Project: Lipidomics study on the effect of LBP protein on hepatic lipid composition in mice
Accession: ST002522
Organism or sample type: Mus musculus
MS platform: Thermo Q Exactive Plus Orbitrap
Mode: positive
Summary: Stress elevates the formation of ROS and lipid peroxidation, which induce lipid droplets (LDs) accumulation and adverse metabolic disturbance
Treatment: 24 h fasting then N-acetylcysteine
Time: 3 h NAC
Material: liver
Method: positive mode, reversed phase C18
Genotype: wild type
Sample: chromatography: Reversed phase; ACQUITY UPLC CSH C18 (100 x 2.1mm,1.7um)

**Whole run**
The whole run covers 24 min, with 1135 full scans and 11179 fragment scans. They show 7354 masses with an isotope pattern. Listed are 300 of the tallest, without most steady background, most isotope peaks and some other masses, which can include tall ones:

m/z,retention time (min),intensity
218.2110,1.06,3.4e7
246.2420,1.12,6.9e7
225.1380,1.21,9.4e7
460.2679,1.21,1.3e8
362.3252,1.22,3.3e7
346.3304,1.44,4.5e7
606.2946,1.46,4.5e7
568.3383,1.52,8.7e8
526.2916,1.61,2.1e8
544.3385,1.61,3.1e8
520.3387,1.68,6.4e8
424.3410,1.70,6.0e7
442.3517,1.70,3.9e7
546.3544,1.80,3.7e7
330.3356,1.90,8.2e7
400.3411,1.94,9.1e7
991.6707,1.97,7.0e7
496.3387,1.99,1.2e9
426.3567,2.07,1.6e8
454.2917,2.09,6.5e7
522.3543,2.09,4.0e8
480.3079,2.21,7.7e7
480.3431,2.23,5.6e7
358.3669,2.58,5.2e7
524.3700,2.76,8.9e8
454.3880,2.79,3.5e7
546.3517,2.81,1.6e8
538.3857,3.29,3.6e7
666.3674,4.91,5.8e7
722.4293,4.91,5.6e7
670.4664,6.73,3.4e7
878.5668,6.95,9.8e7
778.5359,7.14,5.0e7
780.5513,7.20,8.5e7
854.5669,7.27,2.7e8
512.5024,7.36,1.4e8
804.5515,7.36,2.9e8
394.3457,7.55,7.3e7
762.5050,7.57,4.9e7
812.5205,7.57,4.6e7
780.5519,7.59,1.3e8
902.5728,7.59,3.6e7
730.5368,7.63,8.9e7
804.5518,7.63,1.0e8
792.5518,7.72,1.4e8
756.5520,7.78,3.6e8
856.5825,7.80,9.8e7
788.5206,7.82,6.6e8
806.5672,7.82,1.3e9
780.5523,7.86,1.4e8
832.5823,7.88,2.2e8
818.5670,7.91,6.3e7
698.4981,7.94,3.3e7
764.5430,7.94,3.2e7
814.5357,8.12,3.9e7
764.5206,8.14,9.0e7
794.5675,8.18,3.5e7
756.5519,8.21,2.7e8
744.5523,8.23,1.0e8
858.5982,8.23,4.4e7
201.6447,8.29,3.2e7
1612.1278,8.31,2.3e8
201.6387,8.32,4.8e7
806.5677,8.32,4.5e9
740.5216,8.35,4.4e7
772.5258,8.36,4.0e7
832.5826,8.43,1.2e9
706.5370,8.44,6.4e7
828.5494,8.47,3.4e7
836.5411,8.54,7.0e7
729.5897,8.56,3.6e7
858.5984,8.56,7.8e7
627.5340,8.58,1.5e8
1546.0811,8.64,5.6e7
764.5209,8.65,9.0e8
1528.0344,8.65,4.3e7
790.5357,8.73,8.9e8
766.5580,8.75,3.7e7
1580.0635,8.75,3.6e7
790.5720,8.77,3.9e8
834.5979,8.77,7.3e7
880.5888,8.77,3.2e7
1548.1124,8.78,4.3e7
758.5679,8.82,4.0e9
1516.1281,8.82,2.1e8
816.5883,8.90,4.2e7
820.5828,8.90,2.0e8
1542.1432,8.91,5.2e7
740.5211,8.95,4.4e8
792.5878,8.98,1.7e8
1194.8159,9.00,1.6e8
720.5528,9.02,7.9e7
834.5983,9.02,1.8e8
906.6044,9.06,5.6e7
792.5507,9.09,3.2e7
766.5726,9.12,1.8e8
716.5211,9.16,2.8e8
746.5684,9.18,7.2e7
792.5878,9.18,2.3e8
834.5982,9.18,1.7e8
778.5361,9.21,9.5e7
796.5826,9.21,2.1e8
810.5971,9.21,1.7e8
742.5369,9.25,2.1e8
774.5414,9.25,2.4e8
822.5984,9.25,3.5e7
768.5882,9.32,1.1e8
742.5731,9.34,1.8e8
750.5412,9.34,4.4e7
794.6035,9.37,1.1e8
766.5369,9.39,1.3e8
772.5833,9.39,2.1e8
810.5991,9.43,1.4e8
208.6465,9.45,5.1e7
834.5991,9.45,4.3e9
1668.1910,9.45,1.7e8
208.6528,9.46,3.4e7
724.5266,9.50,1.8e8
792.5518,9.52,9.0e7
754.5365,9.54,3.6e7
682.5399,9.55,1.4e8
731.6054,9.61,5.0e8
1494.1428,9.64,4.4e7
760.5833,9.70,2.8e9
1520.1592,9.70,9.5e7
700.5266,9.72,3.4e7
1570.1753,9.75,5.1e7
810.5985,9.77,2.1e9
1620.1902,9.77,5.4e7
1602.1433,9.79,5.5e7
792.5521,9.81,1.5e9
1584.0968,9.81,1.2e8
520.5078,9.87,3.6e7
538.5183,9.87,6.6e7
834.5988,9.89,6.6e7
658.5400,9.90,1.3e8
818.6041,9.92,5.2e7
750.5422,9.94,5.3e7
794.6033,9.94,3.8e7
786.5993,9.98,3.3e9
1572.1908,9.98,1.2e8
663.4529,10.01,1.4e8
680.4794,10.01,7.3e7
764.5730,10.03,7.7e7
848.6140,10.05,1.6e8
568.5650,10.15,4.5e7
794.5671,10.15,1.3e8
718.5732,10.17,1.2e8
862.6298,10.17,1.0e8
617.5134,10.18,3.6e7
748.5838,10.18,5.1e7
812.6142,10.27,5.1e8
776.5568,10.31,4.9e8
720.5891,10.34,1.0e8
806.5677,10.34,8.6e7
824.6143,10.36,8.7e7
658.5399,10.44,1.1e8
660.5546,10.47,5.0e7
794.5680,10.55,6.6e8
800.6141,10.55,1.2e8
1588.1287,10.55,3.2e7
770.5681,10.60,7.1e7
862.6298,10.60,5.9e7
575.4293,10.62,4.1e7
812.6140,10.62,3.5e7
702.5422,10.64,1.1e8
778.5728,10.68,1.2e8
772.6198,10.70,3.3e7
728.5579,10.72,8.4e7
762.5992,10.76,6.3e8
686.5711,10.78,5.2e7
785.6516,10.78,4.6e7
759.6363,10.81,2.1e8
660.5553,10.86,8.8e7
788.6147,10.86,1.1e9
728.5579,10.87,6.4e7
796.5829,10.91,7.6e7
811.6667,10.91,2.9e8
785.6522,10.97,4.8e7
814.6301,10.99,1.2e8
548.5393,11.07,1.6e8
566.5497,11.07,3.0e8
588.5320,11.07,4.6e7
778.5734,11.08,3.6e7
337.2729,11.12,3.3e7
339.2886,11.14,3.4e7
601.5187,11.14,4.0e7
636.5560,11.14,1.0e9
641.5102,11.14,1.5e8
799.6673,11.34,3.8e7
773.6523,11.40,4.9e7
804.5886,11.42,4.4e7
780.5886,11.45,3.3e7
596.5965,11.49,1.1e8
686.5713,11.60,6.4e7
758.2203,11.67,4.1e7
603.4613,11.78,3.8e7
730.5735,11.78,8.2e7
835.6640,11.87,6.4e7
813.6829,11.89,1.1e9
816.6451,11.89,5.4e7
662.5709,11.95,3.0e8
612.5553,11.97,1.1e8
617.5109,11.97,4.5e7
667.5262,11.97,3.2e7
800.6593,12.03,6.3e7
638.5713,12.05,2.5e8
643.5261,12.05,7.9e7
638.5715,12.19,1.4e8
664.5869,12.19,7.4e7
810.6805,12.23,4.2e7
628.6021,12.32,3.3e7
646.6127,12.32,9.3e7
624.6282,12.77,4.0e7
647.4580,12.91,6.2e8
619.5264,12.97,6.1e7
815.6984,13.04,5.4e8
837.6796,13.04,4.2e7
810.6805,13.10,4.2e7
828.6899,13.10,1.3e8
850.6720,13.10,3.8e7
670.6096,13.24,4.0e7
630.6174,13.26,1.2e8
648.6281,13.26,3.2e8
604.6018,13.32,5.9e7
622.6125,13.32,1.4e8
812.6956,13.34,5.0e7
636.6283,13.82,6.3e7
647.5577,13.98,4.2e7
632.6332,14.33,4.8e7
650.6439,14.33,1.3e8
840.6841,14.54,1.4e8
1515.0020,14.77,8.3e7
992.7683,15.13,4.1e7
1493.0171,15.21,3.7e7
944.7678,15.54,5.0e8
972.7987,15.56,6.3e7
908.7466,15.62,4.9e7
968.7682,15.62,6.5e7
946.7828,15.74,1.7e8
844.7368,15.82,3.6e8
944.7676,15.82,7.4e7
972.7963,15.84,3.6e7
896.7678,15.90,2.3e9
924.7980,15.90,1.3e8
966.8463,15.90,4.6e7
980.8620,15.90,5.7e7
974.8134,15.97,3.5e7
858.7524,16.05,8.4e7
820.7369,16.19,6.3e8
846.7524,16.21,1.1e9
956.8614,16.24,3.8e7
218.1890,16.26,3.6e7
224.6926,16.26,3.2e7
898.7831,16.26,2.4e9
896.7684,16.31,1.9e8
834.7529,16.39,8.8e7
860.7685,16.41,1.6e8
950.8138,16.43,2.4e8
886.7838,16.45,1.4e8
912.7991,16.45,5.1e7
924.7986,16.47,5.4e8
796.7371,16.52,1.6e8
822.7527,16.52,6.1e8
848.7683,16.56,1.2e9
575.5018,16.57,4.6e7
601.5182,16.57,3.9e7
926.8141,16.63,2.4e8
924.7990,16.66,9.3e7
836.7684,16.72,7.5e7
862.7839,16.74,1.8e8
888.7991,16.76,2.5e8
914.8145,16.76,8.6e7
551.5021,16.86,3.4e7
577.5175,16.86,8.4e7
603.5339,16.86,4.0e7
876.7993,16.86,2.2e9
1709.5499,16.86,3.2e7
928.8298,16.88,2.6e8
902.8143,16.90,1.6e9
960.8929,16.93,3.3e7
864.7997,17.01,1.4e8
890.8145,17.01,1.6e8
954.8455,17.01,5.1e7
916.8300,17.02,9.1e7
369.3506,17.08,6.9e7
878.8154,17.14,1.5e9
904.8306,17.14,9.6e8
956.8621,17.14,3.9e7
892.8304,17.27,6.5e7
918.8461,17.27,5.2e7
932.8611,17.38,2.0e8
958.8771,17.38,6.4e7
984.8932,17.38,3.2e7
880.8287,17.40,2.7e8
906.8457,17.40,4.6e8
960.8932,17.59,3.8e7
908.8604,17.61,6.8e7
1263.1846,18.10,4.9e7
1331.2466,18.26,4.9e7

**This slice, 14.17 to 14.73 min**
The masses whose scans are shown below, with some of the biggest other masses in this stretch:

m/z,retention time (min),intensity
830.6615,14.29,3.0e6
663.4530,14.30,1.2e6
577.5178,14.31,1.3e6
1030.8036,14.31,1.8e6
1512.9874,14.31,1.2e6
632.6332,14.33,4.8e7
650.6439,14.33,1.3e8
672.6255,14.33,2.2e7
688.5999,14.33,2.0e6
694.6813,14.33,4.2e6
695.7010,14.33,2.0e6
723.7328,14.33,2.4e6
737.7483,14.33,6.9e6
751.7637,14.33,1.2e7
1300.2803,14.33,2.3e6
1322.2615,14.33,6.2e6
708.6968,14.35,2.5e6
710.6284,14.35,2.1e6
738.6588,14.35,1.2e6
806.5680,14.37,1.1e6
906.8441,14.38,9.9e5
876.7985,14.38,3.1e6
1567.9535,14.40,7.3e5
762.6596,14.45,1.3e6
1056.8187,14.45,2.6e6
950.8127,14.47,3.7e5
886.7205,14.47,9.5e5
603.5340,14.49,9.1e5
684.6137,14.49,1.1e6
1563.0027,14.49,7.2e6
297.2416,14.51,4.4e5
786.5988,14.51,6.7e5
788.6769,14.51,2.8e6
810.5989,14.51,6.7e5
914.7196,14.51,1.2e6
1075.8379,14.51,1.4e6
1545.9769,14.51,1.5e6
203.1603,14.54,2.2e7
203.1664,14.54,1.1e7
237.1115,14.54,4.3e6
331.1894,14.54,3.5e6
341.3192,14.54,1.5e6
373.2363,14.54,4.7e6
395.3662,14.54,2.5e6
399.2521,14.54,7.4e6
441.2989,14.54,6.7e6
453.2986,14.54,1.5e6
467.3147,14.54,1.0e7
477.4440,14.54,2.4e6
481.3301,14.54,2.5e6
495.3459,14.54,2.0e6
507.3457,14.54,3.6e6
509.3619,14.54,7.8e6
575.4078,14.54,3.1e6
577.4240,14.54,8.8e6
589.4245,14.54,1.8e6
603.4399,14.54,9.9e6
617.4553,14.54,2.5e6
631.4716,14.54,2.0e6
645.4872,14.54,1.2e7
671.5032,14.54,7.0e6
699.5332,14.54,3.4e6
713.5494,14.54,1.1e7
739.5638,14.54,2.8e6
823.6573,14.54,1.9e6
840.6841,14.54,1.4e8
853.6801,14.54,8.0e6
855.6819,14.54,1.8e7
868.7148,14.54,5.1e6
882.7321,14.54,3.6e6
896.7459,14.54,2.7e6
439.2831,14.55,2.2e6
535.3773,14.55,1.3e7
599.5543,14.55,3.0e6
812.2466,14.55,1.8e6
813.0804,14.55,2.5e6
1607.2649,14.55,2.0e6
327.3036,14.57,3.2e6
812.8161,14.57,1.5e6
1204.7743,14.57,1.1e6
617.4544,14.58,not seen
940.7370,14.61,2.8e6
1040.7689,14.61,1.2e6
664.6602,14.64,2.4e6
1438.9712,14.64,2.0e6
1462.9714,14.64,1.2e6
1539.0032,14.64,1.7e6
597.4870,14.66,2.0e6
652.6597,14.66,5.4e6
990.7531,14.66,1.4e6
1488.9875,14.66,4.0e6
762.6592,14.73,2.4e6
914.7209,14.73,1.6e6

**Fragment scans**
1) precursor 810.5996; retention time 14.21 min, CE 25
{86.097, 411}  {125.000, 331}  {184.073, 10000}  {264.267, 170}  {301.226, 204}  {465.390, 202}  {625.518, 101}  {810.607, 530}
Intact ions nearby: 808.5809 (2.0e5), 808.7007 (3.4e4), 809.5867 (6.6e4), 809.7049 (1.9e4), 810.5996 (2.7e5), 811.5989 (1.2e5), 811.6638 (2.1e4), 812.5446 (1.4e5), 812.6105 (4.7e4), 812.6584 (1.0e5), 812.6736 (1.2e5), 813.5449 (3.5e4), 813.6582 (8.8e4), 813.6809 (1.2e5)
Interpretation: phosphatidylcholine; PC 38:4; C46H84NO8P; [M+H]+.
Fragment ions:
- 86.097 C5H12N+
- 184.073 C5H15NO4P+
- 810.607 precursor

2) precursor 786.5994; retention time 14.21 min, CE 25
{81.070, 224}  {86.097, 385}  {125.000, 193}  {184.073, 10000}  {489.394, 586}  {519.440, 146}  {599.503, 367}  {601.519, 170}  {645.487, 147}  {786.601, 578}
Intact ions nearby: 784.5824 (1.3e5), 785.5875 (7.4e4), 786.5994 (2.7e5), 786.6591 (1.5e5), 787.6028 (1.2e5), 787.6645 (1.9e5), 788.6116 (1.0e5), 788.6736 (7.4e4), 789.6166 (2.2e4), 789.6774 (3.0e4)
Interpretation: Lipid: PC 36:2 (C44H84NO8P, [M+H]+). Sum composition; the individual chains are not resolved.
Fragment ions:
- 184.073 C5H15NO4P+
- 489.394 C31H53O4+
- 786.601 precursor

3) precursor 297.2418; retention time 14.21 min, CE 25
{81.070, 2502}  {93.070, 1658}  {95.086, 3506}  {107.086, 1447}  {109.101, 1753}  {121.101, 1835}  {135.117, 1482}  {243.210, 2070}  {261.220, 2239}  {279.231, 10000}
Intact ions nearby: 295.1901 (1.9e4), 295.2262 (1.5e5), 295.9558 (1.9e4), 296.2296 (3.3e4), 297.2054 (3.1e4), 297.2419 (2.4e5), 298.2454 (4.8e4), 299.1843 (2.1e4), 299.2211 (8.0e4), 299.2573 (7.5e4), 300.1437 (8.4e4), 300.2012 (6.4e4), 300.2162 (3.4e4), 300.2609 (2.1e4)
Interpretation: The ion is C18H33O3+.
Fragment ions:
- 81.070 C6H9+
- 93.070 C7H9+
- 95.086 C7H11+
- 107.086 C8H11+ loss of C10H22O3
- 109.101 C8H13+ loss of C10H20O3
- 121.101 C9H13+ loss of C9H20O3
- 135.117 C10H15+ loss of C8H18O3
- 243.210 C18H27+ loss of 3 H2O
- 279.231 C18H31O2+ loss of H2O

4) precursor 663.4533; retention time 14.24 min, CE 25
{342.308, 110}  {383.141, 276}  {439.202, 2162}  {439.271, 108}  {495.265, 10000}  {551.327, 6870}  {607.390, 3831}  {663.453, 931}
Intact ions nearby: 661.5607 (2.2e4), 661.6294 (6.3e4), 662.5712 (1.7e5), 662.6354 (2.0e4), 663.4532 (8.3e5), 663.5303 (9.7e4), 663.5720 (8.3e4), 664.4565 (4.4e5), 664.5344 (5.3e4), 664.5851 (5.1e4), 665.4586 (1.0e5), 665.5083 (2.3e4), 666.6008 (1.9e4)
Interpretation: [M+H]+ of Tris(2,4-di-tert-butylphenyl)phosphate (C42H63O4P); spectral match. CC(C)(C)c1ccc(OP(=O)(Oc2ccc(C(C)(C)C)cc2C(C)(C)C)Oc2ccc(C(C)(C)C)cc2C(C)(C)C)c(C(C)(C)C)c1 Regioisomers cannot be ruled out by MS2.
Fragment ions:
- 383.141 C22H24O4P+
- 439.202 C26H32O4P+
- 495.265 C30H40O4P+ loss of C12H24
- 551.327 C34H48O4P+ loss of C8H16
- 607.390 C38H56O4P+ loss of C4H8
- 663.453 precursor

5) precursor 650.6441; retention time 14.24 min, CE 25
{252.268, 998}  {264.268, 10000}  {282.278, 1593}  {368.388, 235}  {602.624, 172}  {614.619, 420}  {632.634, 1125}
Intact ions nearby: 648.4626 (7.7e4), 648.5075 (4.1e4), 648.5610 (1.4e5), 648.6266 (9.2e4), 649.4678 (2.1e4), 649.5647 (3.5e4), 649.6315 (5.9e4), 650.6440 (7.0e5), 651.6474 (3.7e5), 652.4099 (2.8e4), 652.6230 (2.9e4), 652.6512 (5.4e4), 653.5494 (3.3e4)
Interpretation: Level 3: Cer 18:1;O2/24:0 | C42H83NO3 | [M+H]+. Double-bond positions are not determined.
Fragment ions:
- 632.634 C42H82NO2+ loss of H2O

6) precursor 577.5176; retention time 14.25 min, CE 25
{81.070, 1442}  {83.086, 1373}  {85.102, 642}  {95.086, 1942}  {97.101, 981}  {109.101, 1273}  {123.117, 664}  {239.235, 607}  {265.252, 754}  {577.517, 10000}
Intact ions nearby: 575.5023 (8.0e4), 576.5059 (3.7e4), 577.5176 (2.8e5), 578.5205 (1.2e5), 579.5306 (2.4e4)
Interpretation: The ion is C37H69O4+.
Fragment ions:
- 81.070 C6H9+
- 83.086 C6H11+
- 85.102 C6H13+
- 95.086 C7H11+
- 97.101 C7H13+
- 109.101 C8H13+
- 123.117 C9H15+
- 265.252 C18H33O+
- 577.517 precursor

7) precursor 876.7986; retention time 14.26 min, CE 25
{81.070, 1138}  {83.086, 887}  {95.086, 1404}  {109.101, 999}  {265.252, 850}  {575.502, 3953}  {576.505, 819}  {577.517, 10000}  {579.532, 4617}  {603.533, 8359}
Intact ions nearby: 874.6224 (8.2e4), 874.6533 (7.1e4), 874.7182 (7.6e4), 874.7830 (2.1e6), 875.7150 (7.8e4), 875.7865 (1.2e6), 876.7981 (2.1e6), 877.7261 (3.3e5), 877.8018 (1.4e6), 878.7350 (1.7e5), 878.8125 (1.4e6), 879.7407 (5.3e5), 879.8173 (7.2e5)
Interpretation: Lipid: TG 52:2 (C55H102O6, [M+NH4]+). Only the total of carbons and double bonds is known.
Fragment ions:
- 81.070 C6H9+
- 83.086 C6H11+
- 95.086 C7H11+
- 109.101 C8H13+
- 265.252 C18H33O+
- 575.502 C37H67O4+
- 603.533 C39H71O4+

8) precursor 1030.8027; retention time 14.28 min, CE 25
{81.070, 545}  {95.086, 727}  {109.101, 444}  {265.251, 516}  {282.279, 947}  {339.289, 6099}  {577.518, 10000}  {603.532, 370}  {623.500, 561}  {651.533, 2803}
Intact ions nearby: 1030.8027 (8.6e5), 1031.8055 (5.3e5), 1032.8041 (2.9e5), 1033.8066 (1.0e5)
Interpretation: Low-mass fragments fit 95.086 C7H11+, 81.070 C6H9+.

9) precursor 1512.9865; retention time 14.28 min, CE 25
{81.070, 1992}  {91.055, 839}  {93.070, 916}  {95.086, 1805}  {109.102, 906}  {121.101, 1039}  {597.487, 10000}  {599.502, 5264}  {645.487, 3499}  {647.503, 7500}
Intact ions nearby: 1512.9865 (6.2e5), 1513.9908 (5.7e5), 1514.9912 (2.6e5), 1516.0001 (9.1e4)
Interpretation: Ion formula probably C85H144NO17P2+. Much of the strong signal is not assigned to this ion.

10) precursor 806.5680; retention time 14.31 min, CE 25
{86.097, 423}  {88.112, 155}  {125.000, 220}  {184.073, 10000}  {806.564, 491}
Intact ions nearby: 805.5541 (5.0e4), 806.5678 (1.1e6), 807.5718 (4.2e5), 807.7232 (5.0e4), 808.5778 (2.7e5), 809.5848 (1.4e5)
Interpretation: [M+H]+ of PC 38:6, C46H80NO8P.
Fragment ions:
- 86.097 C5H12N+
- 184.073 C5H15NO4P+
- 806.564 precursor

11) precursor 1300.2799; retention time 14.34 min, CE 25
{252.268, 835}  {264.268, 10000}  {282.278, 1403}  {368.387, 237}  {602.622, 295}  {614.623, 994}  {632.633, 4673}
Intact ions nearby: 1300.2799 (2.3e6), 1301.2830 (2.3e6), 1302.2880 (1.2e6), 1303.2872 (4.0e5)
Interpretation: Elutes with scan 5, and the two masses fit one molecule, C42H83NO3, as [M+H]+ there and [2M+H]+ here. So this ion is probably C84H167N2O6+.
Fragment ions:
- 252.268 C17H34N+
- 264.268 C18H34N+
- 282.278 C18H36NO+

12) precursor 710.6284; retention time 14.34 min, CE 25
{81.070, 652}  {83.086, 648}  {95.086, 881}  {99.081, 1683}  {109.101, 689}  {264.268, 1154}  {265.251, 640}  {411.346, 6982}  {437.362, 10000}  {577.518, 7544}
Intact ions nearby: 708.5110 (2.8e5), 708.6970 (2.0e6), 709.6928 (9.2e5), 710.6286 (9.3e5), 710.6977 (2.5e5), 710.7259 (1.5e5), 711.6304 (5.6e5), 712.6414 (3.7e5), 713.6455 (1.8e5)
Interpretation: Level 3: TG 40:1 | C43H80O6 | [M+NH4]+.
Fragment ions:
- 81.070 C6H9+
- 83.086 C6H11+
- 95.086 C7H11+
- 99.081 C6H11O+
- 109.101 C8H13+
- 264.268 C18H34N+
- 411.346 C25H47O4+
- 437.362 C27H49O4+
- 577.518 C37H69O4+ loss of C6H15NO2

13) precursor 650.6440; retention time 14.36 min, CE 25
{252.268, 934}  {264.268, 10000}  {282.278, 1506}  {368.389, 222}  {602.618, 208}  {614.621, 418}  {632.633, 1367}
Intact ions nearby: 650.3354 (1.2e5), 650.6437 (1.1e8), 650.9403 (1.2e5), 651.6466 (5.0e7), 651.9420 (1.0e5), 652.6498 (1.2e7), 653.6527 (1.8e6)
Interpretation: The fragments point to ceramide: Cer 18:1;O2/24:0, C42H83NO3, [M+H]+.
Fragment ions:
- 632.633 C42H82NO2+ loss of H2O

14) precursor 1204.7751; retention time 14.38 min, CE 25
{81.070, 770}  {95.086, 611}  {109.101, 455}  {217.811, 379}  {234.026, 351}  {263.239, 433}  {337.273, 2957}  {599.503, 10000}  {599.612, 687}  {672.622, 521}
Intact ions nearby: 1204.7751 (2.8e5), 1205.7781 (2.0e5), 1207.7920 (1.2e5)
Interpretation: Low-mass fragments fit 95.086 C7H11+, 81.070 C6H9+.

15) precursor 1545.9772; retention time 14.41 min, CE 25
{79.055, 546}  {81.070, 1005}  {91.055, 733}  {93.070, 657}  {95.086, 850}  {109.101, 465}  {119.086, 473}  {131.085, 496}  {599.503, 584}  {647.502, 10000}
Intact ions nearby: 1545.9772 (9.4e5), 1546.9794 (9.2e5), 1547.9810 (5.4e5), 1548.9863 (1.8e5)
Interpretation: Ion formula probably C89H143O17P2+. Much of the strong signal is not assigned to this ion.

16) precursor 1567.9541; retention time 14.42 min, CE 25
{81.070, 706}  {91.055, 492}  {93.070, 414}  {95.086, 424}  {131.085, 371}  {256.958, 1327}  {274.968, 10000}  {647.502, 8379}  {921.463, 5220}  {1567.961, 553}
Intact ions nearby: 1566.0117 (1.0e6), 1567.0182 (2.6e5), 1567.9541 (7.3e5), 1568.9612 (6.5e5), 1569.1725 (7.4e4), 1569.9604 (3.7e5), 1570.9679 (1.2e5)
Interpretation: Ion formula probably C89H142NaO17P2+. This ion alone may not settle the call. Much of the strong signal is not assigned to this ion.

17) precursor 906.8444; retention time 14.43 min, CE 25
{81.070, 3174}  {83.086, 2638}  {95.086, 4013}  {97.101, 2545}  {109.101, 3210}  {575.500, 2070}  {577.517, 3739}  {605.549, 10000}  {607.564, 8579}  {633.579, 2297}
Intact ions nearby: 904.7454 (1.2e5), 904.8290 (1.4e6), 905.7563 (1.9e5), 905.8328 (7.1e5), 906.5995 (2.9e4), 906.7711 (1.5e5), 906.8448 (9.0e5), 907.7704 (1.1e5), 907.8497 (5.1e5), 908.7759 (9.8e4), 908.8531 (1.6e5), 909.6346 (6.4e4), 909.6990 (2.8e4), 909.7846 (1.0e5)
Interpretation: The ion is C57H112NO6+.
Fragment ions:
- 81.070 C6H9+
- 83.086 C6H11+
- 95.086 C7H11+
- 97.101 C7H13+
- 109.101 C8H13+
- 605.549 C39H73O4+

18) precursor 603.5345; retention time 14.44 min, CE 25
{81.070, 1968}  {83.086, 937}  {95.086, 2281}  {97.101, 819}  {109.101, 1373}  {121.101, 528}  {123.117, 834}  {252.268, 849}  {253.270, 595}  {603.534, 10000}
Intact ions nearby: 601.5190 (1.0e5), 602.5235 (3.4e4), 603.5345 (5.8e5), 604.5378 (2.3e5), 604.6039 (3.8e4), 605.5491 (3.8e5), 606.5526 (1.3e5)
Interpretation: Ion C39H71O4+, likely [M+H-H2O]+ of C39H72O5; structure open. Class: Glycerolipids.
Fragment ions:
- 81.070 C6H9+
- 83.086 C6H11+
- 95.086 C7H11+
- 97.101 C7H13+
- 109.101 C8H13+
- 121.101 C9H13+
- 123.117 C9H15+
- 603.534 precursor

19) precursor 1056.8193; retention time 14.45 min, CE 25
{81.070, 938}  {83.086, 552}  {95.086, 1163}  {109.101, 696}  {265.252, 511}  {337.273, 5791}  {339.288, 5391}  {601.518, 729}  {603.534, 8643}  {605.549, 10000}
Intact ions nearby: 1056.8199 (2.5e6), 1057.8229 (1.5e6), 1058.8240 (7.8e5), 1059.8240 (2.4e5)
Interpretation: Low-mass fragments fit 109.101 C8H13+, 95.086 C7H11+, 83.086 C6H11+, 81.070 C6H9+.

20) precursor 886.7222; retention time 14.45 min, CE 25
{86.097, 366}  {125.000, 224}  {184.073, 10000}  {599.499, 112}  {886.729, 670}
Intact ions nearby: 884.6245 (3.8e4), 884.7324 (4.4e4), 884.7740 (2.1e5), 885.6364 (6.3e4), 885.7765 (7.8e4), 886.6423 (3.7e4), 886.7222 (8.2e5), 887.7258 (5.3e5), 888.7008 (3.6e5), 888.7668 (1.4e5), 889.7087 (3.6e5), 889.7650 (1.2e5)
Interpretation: [M+H]+ of PC 43:1, C51H100NO8P.
Fragment ions:
- 184.073 C5H15NO4P+
- 886.729 precursor

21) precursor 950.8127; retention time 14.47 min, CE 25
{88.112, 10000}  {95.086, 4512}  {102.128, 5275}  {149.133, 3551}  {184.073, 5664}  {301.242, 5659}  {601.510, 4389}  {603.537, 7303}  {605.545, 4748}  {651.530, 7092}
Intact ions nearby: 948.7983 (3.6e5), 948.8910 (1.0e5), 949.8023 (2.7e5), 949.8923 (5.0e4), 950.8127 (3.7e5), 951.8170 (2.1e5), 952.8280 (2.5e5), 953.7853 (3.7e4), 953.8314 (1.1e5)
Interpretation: Low-mass fragments fit 149.133 C11H17+, 102.128 C6H16N+, 95.086 C7H11+, 88.112 C5H14N+.

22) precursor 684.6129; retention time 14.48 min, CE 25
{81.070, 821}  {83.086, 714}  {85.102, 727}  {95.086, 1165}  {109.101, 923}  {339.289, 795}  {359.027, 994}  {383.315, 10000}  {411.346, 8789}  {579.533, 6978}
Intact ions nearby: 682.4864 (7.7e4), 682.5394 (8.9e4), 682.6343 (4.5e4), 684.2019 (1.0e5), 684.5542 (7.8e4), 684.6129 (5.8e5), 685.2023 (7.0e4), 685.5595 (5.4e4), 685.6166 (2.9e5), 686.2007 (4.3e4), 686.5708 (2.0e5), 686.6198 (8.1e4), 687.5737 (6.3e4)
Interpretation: Ion C41H82NO6+, likely [M+NH4]+ of C41H78O6; structure open.
Fragment ions:
- 81.070 C6H9+
- 83.086 C6H11+
- 85.102 C6H13+
- 95.086 C7H11+
- 109.101 C8H13+
- 339.289 C21H39O3+
- 383.315 C23H43O4+
- 411.346 C25H47O4+
- 579.533 C37H71O4+ loss of C4H11NO2

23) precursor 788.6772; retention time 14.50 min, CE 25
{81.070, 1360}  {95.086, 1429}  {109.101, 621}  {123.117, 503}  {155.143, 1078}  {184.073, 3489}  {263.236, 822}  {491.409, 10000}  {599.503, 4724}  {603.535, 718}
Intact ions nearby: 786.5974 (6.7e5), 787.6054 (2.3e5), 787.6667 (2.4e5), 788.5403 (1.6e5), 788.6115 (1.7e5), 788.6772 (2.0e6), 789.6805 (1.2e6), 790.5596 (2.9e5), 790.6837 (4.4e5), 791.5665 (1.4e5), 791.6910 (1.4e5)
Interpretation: Level 3: TG 46:4 | C49H86O6 | [M+NH4]+. Sum composition; the individual chains are not resolved.
Fragment ions:
- 81.070 C6H9+
- 95.086 C7H11+
- 109.101 C8H13+
- 123.117 C9H15+
- 155.143 C10H19O+
- 263.236 C18H31O+
- 491.409 C31H55O4+
- 599.503 C39H67O4+ loss of C10H23NO2
- 603.535 C39H71O4+ loss of C10H19NO2

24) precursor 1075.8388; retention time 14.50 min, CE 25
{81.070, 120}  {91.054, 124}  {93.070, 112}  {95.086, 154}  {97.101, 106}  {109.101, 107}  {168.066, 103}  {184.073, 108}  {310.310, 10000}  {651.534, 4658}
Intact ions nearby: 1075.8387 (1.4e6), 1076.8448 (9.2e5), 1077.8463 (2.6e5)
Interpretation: The ion is C63H116N2O9P+. This ion alone may not settle the call.
Fragment ions:
- 310.310 C20H40NO+

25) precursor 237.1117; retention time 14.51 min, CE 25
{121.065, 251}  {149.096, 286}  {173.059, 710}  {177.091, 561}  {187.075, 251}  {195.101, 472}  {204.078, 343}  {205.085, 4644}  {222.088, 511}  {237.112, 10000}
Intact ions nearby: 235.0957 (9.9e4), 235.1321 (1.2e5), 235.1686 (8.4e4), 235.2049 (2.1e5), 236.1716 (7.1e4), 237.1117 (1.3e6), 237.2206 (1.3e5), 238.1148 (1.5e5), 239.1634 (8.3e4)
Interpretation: The ion is C13H17O4+.
Fragment ions:
- 121.065 C8H9O+ loss of C5H8O3
- 149.096 C10H13O+ loss of C3H4O3
- 173.059 C11H9O2+
- 177.091 C11H13O2+ loss of C2H4O2
- 187.075 C12H11O2+
- 205.085 C12H13O3+ loss of CH4O
- 237.112 precursor

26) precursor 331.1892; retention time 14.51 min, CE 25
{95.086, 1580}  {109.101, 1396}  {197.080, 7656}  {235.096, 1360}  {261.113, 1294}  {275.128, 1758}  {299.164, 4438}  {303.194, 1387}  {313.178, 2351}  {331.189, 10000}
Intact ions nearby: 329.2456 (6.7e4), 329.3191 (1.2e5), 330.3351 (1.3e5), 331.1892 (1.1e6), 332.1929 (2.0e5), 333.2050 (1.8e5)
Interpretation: The ion is C20H27O4+.
Fragment ions:
- 95.086 C7H11+
- 109.101 C8H13+
- 197.080 C10H13O4+ loss of C10H14
- 235.096 C13H15O4+ loss of C7H12
- 261.113 C15H17O4+ loss of C5H10
- 275.128 C16H19O4+ loss of C4H8
- 299.164 C19H23O3+ loss of CH4O
- 331.189 precursor

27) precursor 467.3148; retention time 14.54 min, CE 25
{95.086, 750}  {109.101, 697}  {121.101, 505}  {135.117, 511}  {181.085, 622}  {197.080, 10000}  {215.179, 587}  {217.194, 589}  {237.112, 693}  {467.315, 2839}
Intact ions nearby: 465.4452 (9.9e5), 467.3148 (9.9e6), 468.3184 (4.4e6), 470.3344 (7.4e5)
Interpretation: Ion formula probably C30H43O4+.
Fragment ions:
- 95.086 C7H11+
- 109.101 C8H13+
- 121.101 C9H13+
- 135.117 C10H15+
- 181.085 C10H13O3+
- 197.080 C10H13O4+
- 215.179 C16H23+
- 237.112 C13H17O4+
- 467.315 precursor

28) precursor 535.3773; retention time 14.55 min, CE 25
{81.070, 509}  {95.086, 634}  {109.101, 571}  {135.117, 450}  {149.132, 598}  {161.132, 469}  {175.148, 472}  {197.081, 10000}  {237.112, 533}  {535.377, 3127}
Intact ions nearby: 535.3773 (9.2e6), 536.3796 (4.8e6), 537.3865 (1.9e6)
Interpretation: Ion formula probably C35H51O4+.
Fragment ions:
- 81.070 C6H9+
- 95.086 C7H11+
- 109.101 C8H13+
- 135.117 C10H15+
- 149.132 C11H17+
- 161.132 C12H17+
- 175.148 C13H19+
- 197.081 C10H13O4+
- 237.112 C13H17O4+
- 535.377 precursor

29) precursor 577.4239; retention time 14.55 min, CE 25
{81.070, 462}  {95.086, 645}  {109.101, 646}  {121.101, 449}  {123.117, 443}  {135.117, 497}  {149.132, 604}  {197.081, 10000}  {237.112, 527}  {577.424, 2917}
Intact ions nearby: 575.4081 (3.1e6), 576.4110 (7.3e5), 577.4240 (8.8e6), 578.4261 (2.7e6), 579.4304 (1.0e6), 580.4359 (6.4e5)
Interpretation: The ion is C38H57O4+. Class: Prenol lipids.
Fragment ions:
- 81.070 C6H9+
- 95.086 C7H11+
- 109.101 C8H13+
- 121.101 C9H13+
- 123.117 C9H15+
- 135.117 C10H15+
- 149.132 C11H17+
- 197.081 C10H13O4+
- 237.112 C13H17O4+
- 577.424 precursor

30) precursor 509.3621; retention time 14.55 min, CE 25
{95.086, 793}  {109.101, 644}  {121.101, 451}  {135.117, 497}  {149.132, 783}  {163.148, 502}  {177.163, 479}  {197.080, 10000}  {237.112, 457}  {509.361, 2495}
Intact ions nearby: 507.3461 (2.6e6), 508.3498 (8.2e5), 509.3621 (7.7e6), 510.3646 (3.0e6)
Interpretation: Ion formula probably C33H49O4+.
Fragment ions:
- 95.086 C7H11+
- 109.101 C8H13+
- 121.101 C9H13+
- 135.117 C10H15+
- 149.132 C11H17+
- 163.148 C12H19+
- 177.163 C13H21+
- 197.080 C10H13O4+
- 237.112 C13H17O4+
- 509.361 precursor

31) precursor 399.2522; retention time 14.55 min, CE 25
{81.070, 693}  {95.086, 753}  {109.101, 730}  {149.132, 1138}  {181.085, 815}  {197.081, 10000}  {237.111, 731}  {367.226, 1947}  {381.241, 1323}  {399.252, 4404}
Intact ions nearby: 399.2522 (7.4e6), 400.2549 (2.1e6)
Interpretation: The ion is C25H35O4+.
Fragment ions:
- 81.070 C6H9+
- 95.086 C7H11+
- 109.101 C8H13+
- 149.132 C11H17+
- 181.085 C10H13O3+
- 197.081 C10H13O4+
- 381.241 C25H33O3+ loss of H2O
- 399.252 precursor

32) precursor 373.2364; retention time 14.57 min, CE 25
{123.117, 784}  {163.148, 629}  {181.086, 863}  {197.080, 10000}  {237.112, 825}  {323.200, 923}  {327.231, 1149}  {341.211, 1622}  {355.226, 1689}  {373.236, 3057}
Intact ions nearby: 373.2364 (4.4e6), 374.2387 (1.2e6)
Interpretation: The ion is C23H33O4+.
Fragment ions:
- 123.117 C9H15+
- 163.148 C12H19+
- 181.086 C10H13O3+ loss of C13H20O
- 197.080 C10H13O4+ loss of C13H20
- 237.112 C13H17O4+ loss of C10H16
- 323.200 C22H27O2+
- 341.211 C22H29O3+ loss of CH4O
- 373.236 precursor

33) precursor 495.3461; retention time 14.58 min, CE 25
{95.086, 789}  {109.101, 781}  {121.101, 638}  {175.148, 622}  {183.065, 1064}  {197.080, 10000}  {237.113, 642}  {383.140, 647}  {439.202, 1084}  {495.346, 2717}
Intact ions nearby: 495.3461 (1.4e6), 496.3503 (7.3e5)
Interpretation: Precursor ion composition C32H47O4+; no structure assigned.
Fragment ions:
- 95.086 C7H11+
- 109.101 C8H13+
- 121.101 C9H13+
- 175.148 C13H19+
- 183.065 C9H11O4+
- 197.080 C10H13O4+
- 237.113 C13H17O4+
- 495.346 precursor

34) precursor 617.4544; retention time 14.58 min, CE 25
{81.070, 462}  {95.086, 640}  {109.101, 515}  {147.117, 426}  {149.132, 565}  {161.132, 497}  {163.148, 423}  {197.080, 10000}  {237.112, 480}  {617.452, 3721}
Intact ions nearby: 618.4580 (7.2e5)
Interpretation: Tentative formulas, best first: C41H61O4+, score 0.59. The first would be C41H60O4 as [M+H]+. Assuming C41H61O4+: fragments: 237.112 C13H17O4+, 197.080 C10H13O4+, 163.148 C12H19+, 161.132 C12H17+, 149.132 C11H17+, 147.117 C11H15+, 109.101 C8H13+, 95.086 C7H11+, 81.070 C6H9+.

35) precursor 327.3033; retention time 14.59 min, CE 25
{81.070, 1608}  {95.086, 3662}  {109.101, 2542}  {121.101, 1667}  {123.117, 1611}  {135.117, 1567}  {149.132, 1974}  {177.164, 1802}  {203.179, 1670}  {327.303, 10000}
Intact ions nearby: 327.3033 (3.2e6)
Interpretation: The ion is C24H39+.
Fragment ions:
- 81.070 C6H9+
- 95.086 C7H11+
- 109.101 C8H13+
- 121.101 C9H13+
- 123.117 C9H15+
- 135.117 C10H15+ loss of C14H24
- 149.132 C11H17+ loss of C13H22
- 177.164 C13H21+ loss of C11H18
- 203.179 C15H23+ loss of C9H16
- 327.303 precursor

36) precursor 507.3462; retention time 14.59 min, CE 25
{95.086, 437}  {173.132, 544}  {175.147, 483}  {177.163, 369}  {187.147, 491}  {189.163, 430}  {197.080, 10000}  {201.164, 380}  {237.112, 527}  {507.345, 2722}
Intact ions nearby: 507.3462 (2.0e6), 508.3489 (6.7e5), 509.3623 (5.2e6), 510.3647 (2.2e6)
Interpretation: Tentative formulas, best first: C33H47O4+, score 0.82. Assuming C33H47O4+: assigned ions: 237.112 C13H17O4+, 197.080 C10H13O4+, 189.163 C14H21+, 173.132 C13H17+, 95.086 C7H11+.

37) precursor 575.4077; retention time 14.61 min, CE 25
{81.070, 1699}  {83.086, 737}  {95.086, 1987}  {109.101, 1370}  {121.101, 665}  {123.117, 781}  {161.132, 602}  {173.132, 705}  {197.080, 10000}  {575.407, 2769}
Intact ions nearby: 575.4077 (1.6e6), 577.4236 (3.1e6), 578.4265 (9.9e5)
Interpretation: Tentative formulas, best first: C38H55O4+, score 0.71. Assuming C38H55O4+: peaks explained: 197.080 C10H13O4+, 173.132 C13H17+, 161.132 C12H17+, 123.117 C9H15+, 121.101 C9H13+, 109.101 C8H13+, 95.086 C7H11+, 83.086 C6H11+, 81.070 C6H9+.

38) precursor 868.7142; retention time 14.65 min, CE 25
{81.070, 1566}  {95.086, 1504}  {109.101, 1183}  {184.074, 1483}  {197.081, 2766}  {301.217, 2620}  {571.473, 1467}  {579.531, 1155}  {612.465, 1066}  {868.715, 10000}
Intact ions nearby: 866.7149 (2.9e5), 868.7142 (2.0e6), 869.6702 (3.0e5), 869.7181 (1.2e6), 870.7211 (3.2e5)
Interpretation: Level 4: C51H99NO7P+.
Fragment ions:
- 81.070 C6H9+
- 95.086 C7H11+
- 109.101 C8H13+
- 184.074 C5H15NO4P+
- 197.081 C10H13O4+
- 301.217 C20H29O2+
- 868.715 precursor

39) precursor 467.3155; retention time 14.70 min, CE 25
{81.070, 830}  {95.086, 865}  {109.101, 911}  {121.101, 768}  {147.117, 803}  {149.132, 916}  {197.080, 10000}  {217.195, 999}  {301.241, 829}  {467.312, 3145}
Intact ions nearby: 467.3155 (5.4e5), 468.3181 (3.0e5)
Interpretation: The ion is C30H43O4+.
Fragment ions:
- 81.070 C6H9+
- 95.086 C7H11+
- 109.101 C8H13+
- 121.101 C9H13+
- 147.117 C11H15+
- 149.132 C11H17+
- 197.080 C10H13O4+
- 217.195 C16H25+
- 467.312 precursor

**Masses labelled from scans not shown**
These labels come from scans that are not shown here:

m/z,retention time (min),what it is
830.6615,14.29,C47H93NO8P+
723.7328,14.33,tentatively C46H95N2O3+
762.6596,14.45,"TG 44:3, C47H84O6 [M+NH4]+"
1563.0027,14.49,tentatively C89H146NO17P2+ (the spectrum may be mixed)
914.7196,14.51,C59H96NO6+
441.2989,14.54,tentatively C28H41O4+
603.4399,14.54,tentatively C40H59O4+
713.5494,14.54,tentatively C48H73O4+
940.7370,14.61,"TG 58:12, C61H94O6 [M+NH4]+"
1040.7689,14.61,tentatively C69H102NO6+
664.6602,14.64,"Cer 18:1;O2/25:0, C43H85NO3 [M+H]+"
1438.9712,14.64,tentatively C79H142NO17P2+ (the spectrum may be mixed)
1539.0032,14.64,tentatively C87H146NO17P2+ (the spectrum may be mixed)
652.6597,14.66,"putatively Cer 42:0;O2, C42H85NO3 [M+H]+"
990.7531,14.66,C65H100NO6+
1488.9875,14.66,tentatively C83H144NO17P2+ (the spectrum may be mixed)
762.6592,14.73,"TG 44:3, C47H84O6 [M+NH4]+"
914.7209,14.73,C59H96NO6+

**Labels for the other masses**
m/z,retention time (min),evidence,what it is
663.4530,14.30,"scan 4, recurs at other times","putatively Tris(2,4-di-tert-butylphenyl)phosphate, C42H63O4P [M+H]+, usually a lab contaminant (perhaps background, or a peak's tail)"
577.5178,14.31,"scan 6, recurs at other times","C37H69O4+ (perhaps background, or a peak's tail)"
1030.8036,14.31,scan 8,unlabelled
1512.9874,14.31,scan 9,tentatively C85H144NO17P2+ (the spectrum may be mixed)
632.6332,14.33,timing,probably [M+H-H2O]+ of the molecule that gives 650.6439 (Cer 18:1;O2/24:0)
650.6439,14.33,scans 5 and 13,"Cer 18:1;O2/24:0, C42H83NO3 [M+H]+"
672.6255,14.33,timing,probably [M+Na]+ of the molecule that gives 650.6439 (Cer 18:1;O2/24:0)
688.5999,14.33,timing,probably [M+K]+ of the molecule that gives 650.6439 (Cer 18:1;O2/24:0)
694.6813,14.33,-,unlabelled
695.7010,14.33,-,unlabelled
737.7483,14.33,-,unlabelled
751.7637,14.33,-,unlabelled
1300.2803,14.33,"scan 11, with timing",probably [2M+H]+ of the molecule that gives 650.6439 (Cer 18:1;O2/24:0)
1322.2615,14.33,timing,probably [2M+Na]+ of the molecule that gives 650.6439 (Cer 18:1;O2/24:0)
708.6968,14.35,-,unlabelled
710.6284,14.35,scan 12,"TG 40:1, C43H80O6 [M+NH4]+"
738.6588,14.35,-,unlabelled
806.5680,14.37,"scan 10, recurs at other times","PC 38:6, C46H80NO8P [M+H]+ (perhaps background, or a peak's tail)"
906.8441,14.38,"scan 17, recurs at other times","C57H112NO6+ (perhaps background, or a peak's tail)"
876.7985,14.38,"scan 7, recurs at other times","TG 52:2, C55H102O6 [M+NH4]+ (perhaps background, or a peak's tail)"
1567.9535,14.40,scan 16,tentatively C89H142NaO17P2+ (the spectrum may be mixed)
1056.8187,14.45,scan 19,unlabelled
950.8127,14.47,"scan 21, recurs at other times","unlabelled (perhaps background, or a peak's tail)"
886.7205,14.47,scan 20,"PC 43:1, C51H100NO8P [M+H]+"
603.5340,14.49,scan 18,probably C39H72O5 [M+H-H2O]+
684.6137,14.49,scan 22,probably C41H78O6 [M+NH4]+
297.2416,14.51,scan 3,C18H33O3+
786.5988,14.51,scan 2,"PC 36:2, C44H84NO8P [M+H]+"
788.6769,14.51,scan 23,"TG 46:4, C49H86O6 [M+NH4]+"
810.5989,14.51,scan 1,"PC 38:4, C46H84NO8P [M+H]+"
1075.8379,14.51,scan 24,probably C63H116N2O9P+
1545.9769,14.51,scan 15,tentatively C89H143O17P2+ (the spectrum may be mixed)
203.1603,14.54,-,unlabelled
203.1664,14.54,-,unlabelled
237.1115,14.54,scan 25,C13H17O4+
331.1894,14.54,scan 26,C20H27O4+
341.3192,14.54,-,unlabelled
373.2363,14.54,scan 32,C23H33O4+
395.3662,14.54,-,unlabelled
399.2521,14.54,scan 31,C25H35O4+
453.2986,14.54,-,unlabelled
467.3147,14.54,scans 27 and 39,tentatively C30H43O4+
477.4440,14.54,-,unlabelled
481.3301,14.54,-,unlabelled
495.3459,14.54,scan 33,C32H47O4+
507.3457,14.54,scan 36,unlabelled
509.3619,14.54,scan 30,tentatively C33H49O4+
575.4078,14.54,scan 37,unlabelled
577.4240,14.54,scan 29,C38H57O4+
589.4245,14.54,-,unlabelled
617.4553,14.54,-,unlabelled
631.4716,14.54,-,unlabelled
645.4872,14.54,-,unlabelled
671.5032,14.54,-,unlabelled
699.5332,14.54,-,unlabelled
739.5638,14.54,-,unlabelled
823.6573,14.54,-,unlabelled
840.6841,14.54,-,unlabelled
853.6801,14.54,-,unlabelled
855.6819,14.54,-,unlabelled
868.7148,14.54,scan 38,C51H99NO7P+
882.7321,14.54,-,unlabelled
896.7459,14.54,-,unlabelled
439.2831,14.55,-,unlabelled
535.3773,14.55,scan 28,tentatively C35H51O4+
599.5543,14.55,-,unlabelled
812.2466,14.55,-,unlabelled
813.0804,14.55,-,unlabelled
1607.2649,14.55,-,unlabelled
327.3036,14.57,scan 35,C24H39+
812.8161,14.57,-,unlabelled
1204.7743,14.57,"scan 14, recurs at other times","unlabelled (perhaps background, or a peak's tail)"
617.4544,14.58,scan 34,unlabelled
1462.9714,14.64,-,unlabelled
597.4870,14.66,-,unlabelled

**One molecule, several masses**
- At 14.33 min, 6 masses probably come from one molecule, Cer 18:1;O2/24:0 (C42H83NO3): 650.6439 [M+H]+, 672.6255 [M+Na]+, 688.5999 [M+K]+, 632.6332 [M+H-H2O]+, 1300.2803 [2M+H]+ and 1322.2615 [2M+Na]+.